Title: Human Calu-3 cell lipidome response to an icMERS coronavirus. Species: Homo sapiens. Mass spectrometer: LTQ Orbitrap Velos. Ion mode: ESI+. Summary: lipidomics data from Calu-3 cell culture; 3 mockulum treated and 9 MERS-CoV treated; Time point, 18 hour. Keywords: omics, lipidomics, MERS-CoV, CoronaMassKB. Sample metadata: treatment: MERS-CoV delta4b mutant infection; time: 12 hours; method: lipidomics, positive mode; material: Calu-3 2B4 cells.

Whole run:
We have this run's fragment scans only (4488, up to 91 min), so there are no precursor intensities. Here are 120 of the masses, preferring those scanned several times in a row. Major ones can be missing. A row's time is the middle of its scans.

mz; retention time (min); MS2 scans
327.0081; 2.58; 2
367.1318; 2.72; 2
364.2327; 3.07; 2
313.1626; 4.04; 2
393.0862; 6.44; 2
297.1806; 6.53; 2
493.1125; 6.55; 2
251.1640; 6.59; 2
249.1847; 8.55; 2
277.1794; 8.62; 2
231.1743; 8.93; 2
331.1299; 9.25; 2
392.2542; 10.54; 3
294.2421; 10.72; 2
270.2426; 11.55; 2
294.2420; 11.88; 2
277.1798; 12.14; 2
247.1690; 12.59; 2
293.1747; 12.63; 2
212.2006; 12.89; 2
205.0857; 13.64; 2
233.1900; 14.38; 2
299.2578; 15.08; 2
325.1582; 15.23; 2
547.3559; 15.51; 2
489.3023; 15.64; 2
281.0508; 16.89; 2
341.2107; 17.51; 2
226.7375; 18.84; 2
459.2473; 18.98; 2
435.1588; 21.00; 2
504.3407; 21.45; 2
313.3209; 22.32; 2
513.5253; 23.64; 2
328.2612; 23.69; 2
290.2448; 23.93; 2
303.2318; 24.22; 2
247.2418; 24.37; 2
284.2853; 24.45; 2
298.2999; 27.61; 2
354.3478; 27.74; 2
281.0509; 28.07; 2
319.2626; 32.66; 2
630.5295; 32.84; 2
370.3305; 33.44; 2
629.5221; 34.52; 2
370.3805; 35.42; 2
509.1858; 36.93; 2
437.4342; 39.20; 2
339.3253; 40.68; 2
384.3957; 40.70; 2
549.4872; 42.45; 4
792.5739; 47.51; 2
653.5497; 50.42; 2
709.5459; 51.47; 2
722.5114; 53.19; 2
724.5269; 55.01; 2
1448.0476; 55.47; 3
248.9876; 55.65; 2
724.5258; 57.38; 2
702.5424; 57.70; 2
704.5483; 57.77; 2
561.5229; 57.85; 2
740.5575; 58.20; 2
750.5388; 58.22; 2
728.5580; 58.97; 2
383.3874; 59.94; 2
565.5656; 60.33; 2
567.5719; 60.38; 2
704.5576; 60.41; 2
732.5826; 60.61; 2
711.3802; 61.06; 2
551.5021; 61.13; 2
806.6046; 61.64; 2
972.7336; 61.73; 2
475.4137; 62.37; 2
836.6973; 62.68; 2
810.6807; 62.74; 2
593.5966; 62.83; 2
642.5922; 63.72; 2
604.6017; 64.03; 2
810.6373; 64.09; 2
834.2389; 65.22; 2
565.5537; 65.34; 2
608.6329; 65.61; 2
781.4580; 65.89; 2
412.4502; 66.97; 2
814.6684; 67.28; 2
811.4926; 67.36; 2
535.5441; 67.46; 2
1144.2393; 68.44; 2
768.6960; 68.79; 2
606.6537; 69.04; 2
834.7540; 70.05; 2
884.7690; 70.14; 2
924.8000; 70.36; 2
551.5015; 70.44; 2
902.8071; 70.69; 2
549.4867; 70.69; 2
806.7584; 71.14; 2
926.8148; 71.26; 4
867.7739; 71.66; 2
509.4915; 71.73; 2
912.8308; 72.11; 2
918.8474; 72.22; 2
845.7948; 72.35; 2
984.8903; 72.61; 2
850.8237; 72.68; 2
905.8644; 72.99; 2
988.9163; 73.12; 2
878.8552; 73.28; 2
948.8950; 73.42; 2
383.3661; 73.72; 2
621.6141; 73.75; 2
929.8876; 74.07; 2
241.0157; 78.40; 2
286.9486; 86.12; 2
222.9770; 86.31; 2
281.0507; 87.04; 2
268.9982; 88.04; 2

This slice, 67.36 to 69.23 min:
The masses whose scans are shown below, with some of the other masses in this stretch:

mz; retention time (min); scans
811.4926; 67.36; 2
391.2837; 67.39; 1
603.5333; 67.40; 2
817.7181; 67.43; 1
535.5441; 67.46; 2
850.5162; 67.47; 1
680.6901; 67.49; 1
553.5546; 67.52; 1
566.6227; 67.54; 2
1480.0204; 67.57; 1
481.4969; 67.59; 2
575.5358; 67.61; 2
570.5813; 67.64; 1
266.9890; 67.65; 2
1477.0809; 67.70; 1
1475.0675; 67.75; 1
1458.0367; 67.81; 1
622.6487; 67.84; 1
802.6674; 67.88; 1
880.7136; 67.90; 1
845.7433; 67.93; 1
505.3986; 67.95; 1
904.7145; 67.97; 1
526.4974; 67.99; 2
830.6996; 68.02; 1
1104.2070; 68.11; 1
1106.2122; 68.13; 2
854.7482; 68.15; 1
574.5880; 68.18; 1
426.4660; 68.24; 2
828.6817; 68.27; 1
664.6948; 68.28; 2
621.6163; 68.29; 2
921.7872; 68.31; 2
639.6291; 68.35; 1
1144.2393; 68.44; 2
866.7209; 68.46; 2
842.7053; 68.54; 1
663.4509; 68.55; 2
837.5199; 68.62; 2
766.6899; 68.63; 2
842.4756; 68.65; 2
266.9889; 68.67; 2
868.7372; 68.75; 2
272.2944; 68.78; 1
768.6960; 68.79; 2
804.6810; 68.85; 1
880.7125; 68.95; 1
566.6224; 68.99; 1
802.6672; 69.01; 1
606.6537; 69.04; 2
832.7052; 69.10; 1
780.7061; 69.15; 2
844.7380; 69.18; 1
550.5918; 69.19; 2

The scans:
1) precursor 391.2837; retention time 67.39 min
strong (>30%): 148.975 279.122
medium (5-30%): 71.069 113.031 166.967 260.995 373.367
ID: Tentative composition C24H39O4+. A better scan would help confirm this. Some main peaks are unassigned, so the spectrum may be mixed.

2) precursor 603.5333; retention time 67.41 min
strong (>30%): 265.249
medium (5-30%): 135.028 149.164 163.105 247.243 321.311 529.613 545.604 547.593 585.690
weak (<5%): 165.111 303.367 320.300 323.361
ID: Ion formula C39H71O4+; adduct and structure open. A better scan would help confirm this.

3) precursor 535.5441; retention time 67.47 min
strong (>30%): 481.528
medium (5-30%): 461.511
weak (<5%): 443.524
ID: Likely inorganic or metal-containing ion. A better scan would help confirm this. Estimated probability 0.78.

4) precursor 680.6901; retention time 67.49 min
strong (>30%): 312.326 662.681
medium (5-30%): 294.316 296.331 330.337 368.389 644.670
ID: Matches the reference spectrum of Cer 44:0;O2: C44H89NO3, ion [M+H]+. Sum composition; the individual chains are not resolved.
Peaks: 294.316: C20H40N+ | 312.326: C20H42NO+ | 330.337: C20H44NO2+ | 368.389: C24H50NO+ | 644.670: C44H86NO+ (loss of 2 H2O) | 662.681: C44H88NO2+ (loss of H2O)

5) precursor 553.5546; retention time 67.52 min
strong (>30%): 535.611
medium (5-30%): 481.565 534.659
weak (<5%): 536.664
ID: Likely inorganic or metal-containing ion. Estimated probability 0.65.

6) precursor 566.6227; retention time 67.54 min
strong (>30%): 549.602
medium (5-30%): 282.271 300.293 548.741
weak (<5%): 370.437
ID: Tentative composition C38H80NO+. A better scan would help confirm this.

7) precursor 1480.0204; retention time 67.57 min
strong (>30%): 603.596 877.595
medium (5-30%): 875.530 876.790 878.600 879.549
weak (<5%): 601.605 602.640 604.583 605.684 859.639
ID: Tentative composition C81H150NaO17P2+. A better scan would help confirm this. Some main peaks are unassigned, so the spectrum may be mixed.

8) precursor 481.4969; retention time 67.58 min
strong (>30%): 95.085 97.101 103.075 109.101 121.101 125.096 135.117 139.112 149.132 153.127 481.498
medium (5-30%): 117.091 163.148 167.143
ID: [M+H]+ of C32H64O2; a weak lead is Methyl hentriacontanoate, CCCCCCCCCCCCCCCCCCCCCCCCCCCCCCC(=O)OC or something close to it. Estimated probability 0.51.
Peaks: 95.085: C7H11+ | 97.101: C7H13+ | 103.075: C5H11O2+ | 109.101: C8H13+ | 117.091: C6H13O2+ | 121.101: C9H13+ | 125.096: C8H13O+ | 135.117: C10H15+ | 139.112: C9H15O+ | 149.132: C11H17+ | 153.127: C10H17O+ | 163.148: C12H19+ | 167.143: C11H19O+ | 481.498: C32H65O2+ precursor
Candidates for C32H64O2 [M+H]+, with the chance of each: Methyl hentriacontanoate, CCCCCCCCCCCCCCCCCCCCCCCCCCCCCCC(=O)OC, p=21% | ethyl triacontanoate, CCCCCCCCCCCCCCCCCCCCCCCCCCCCCC(=O)OCC, p=5% | hexyl hexacosanoate, CCCCCCCCCCCCCCCCCCCCCCCCCC(=O)OCCCCCC, p=4% | not listed, p=70%

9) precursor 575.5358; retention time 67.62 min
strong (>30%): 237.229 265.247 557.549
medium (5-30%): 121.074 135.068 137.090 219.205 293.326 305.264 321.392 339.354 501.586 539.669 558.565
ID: Tentative composition C36H72NaO3+. This ion alone may not settle the call.

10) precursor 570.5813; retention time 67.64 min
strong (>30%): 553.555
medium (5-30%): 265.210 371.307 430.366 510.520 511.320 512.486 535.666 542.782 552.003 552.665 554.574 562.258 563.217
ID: Tentative composition C36H76NO3+. Estimated probability 0.84.
Peaks: 553.555: C36H73O3+ (loss of NH3)

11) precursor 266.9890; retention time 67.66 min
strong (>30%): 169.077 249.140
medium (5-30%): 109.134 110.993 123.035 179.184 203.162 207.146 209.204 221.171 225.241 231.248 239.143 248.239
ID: Likely inorganic or metal-containing ion. A better scan would help confirm this. Estimated probability 0.78.

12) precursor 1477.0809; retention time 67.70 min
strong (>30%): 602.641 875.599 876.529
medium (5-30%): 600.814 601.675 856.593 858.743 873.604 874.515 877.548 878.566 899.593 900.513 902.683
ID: Tentative composition C81H154NO17P2+. What was isolated is the M+2 isotope of that ion.

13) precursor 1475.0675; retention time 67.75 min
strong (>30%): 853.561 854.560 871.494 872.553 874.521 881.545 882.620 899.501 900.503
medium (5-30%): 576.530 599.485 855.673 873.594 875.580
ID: Tentative composition C81H154NO17P2+. Some main peaks are unassigned, so the spectrum may be mixed.

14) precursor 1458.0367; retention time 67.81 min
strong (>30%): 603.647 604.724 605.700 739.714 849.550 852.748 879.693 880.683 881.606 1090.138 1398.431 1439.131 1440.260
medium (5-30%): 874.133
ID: Tentative composition C81H151O17P2+. This ion alone may not settle the call. Some main peaks are unassigned, so the spectrum may be mixed.

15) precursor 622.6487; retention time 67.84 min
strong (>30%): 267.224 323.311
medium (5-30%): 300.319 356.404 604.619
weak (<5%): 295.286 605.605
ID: Tentative composition C41H84NO2+. A better scan would help confirm this. Some main peaks are unassigned, so the spectrum may be mixed.

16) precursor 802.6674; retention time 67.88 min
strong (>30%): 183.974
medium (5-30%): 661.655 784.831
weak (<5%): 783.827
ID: Tentative composition C46H93NO7P+. A better scan would help confirm this. Some main peaks are unassigned, so the spectrum may be mixed.

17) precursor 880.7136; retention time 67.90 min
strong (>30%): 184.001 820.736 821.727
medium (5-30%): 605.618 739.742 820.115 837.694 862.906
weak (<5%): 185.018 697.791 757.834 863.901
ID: Tentatively the lipid PC O-42:1 (C50H100NO7P, [M+Na]+). This ion alone may not settle the call. Estimated probability 0.53.

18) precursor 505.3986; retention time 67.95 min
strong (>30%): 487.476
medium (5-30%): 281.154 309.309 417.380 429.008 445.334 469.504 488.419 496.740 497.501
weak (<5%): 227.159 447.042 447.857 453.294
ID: Tentative composition C30H53N2O4+. A better scan would help confirm this.

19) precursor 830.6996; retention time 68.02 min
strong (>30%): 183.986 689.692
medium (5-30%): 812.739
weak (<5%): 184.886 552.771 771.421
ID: Tentative composition C48H97NO7P+. This ion alone may not settle the call.

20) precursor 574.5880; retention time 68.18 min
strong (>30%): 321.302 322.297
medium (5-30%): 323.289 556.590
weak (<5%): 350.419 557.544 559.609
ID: Tentative composition C37H77NNaO+. This ion alone may not settle the call.

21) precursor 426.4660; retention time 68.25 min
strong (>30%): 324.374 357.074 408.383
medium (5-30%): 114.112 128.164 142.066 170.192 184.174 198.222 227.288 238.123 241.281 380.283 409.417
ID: Tentative composition C28H60NO+. Some main peaks are unassigned, so the spectrum may be mixed.

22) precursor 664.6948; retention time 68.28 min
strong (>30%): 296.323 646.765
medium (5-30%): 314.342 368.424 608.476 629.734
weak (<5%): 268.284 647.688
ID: Ion formula C44H90NO2+; adduct and structure open. A better scan would help confirm this. Some main peaks are unassigned, so the spectrum may be mixed.

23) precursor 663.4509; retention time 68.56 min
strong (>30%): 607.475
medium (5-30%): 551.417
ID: Ion formula C42H64O4P+; adduct and structure open. A better scan would help confirm this.

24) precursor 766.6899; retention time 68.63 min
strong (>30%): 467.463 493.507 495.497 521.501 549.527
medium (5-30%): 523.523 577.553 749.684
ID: Ion formula C47H92NO6+; adduct and structure open. A better scan would help confirm this.

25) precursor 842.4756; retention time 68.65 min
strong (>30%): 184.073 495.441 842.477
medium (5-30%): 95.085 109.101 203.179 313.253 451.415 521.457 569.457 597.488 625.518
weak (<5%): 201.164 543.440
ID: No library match. No confident formula. Low-mass fragments fit 109.101 C8H13+, 95.085 C7H11+.

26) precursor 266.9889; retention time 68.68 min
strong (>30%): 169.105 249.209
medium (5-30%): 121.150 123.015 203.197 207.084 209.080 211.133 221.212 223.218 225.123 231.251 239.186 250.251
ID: Likely inorganic or metal-containing ion. A better scan would help confirm this. Estimated probability 0.78.

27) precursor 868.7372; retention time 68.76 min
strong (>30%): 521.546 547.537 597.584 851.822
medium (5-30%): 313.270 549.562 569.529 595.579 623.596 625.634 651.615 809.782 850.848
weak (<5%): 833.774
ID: Tentative composition C55H98NO6+.

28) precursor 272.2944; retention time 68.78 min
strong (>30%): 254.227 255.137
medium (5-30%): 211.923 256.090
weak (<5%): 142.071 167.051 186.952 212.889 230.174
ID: Tentative composition C17H38NO+. A better scan would help confirm this.

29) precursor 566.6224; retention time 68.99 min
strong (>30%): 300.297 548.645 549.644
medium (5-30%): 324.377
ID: Ion formula C38H80NO+; adduct and structure open. A better scan would help confirm this.

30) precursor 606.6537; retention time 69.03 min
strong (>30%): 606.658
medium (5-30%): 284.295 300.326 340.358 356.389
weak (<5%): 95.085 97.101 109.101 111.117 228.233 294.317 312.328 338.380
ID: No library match. Candidate ion formulas, none certain: C41H84NO+, score 0.87. Assuming C41H84NO+: assigned product ions: 356.389 C23H50NO+, 340.358 C22H46NO+, 300.326 C19H42NO+, 284.295 C18H38NO+, 111.117 C8H15+, 109.101 C8H13+, 97.101 C7H13+, 95.085 C7H11+.

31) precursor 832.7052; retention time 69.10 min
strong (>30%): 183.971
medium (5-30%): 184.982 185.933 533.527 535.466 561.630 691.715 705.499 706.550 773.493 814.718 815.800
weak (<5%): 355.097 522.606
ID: Tentative composition C48H97NO7P+. What was isolated is the M+2 isotope of that ion.

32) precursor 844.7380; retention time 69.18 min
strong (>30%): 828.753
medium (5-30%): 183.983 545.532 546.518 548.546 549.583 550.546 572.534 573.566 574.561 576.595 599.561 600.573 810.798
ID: Tentative composition C53H98NO6+. Some main peaks are unassigned, so the spectrum may be mixed.

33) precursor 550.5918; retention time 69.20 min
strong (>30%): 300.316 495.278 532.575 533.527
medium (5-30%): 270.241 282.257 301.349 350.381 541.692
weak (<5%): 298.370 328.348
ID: Ion formula C37H76NO+; adduct and structure open. A better scan would help confirm this.

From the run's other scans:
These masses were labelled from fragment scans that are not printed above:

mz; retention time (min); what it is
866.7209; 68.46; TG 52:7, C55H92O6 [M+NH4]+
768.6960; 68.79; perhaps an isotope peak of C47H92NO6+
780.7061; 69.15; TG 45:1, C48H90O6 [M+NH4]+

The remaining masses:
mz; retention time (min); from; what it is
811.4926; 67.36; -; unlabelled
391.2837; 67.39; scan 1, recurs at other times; tentatively C24H39O4+ (the spectrum may be mixed) (perhaps background, or a peak's tail)
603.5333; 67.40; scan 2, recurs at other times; probably C39H71O4+ (perhaps background, or a peak's tail)
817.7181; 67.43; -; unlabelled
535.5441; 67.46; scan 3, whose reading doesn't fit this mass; unlabelled
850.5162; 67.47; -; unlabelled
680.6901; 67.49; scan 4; putatively Cer 44:0;O2, C44H89NO3 [M+H]+
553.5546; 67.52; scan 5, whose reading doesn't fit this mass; unlabelled
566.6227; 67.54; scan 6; tentatively C38H80NO+
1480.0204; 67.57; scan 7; tentatively C81H150NaO17P2+ (the spectrum may be mixed)
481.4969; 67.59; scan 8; tentatively Methyl hentriacontanoate or an isomer, C32H64O2 [M+H]+
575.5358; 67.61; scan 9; tentatively C36H72NaO3+
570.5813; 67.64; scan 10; tentatively C36H76NO3+
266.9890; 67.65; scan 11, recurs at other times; probably an inorganic or metal-containing ion (perhaps background, or a peak's tail)
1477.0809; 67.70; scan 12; perhaps an isotope peak of C81H154NO17P2+
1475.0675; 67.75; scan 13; tentatively C81H154NO17P2+ (the spectrum may be mixed)
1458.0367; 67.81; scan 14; tentatively C81H151O17P2+ (the spectrum may be mixed)
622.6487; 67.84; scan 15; tentatively C41H84NO2+ (the spectrum may be mixed)
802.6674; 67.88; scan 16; tentatively C46H93NO7P+ (the spectrum may be mixed)
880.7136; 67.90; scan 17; tentatively PC O-42:1, C50H100NO7P [M+Na]+
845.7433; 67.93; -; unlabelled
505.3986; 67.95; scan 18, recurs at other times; tentatively C30H53N2O4+ (perhaps background, or a peak's tail)
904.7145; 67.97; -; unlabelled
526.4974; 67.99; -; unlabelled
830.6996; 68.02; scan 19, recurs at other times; tentatively C48H97NO7P+ (perhaps background, or a peak's tail)
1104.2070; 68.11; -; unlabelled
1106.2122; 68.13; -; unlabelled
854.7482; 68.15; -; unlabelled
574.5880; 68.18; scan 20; tentatively C37H77NNaO+
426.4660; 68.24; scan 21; tentatively C28H60NO+ (the spectrum may be mixed)
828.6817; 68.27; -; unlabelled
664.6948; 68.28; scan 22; probably C44H90NO2+ (the spectrum may be mixed)
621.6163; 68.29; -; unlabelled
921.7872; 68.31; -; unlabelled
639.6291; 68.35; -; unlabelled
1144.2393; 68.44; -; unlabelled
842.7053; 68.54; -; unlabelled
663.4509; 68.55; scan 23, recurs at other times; probably C42H64O4P+ (perhaps background, or a peak's tail)
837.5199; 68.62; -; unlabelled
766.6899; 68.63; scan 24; probably C47H92NO6+
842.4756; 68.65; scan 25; unlabelled
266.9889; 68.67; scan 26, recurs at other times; probably an inorganic or metal-containing ion (perhaps background, or a peak's tail)
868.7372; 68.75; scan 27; tentatively C55H98NO6+
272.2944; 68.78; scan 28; tentatively C17H38NO+
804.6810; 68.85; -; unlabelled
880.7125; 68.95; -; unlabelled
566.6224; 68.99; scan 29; probably C38H80NO+
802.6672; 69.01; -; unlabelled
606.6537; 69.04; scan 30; unlabelled
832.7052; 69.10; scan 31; perhaps an isotope peak of C48H97NO7P+
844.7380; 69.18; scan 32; tentatively C53H98NO6+ (the spectrum may be mixed)
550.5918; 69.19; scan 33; probably C37H76NO+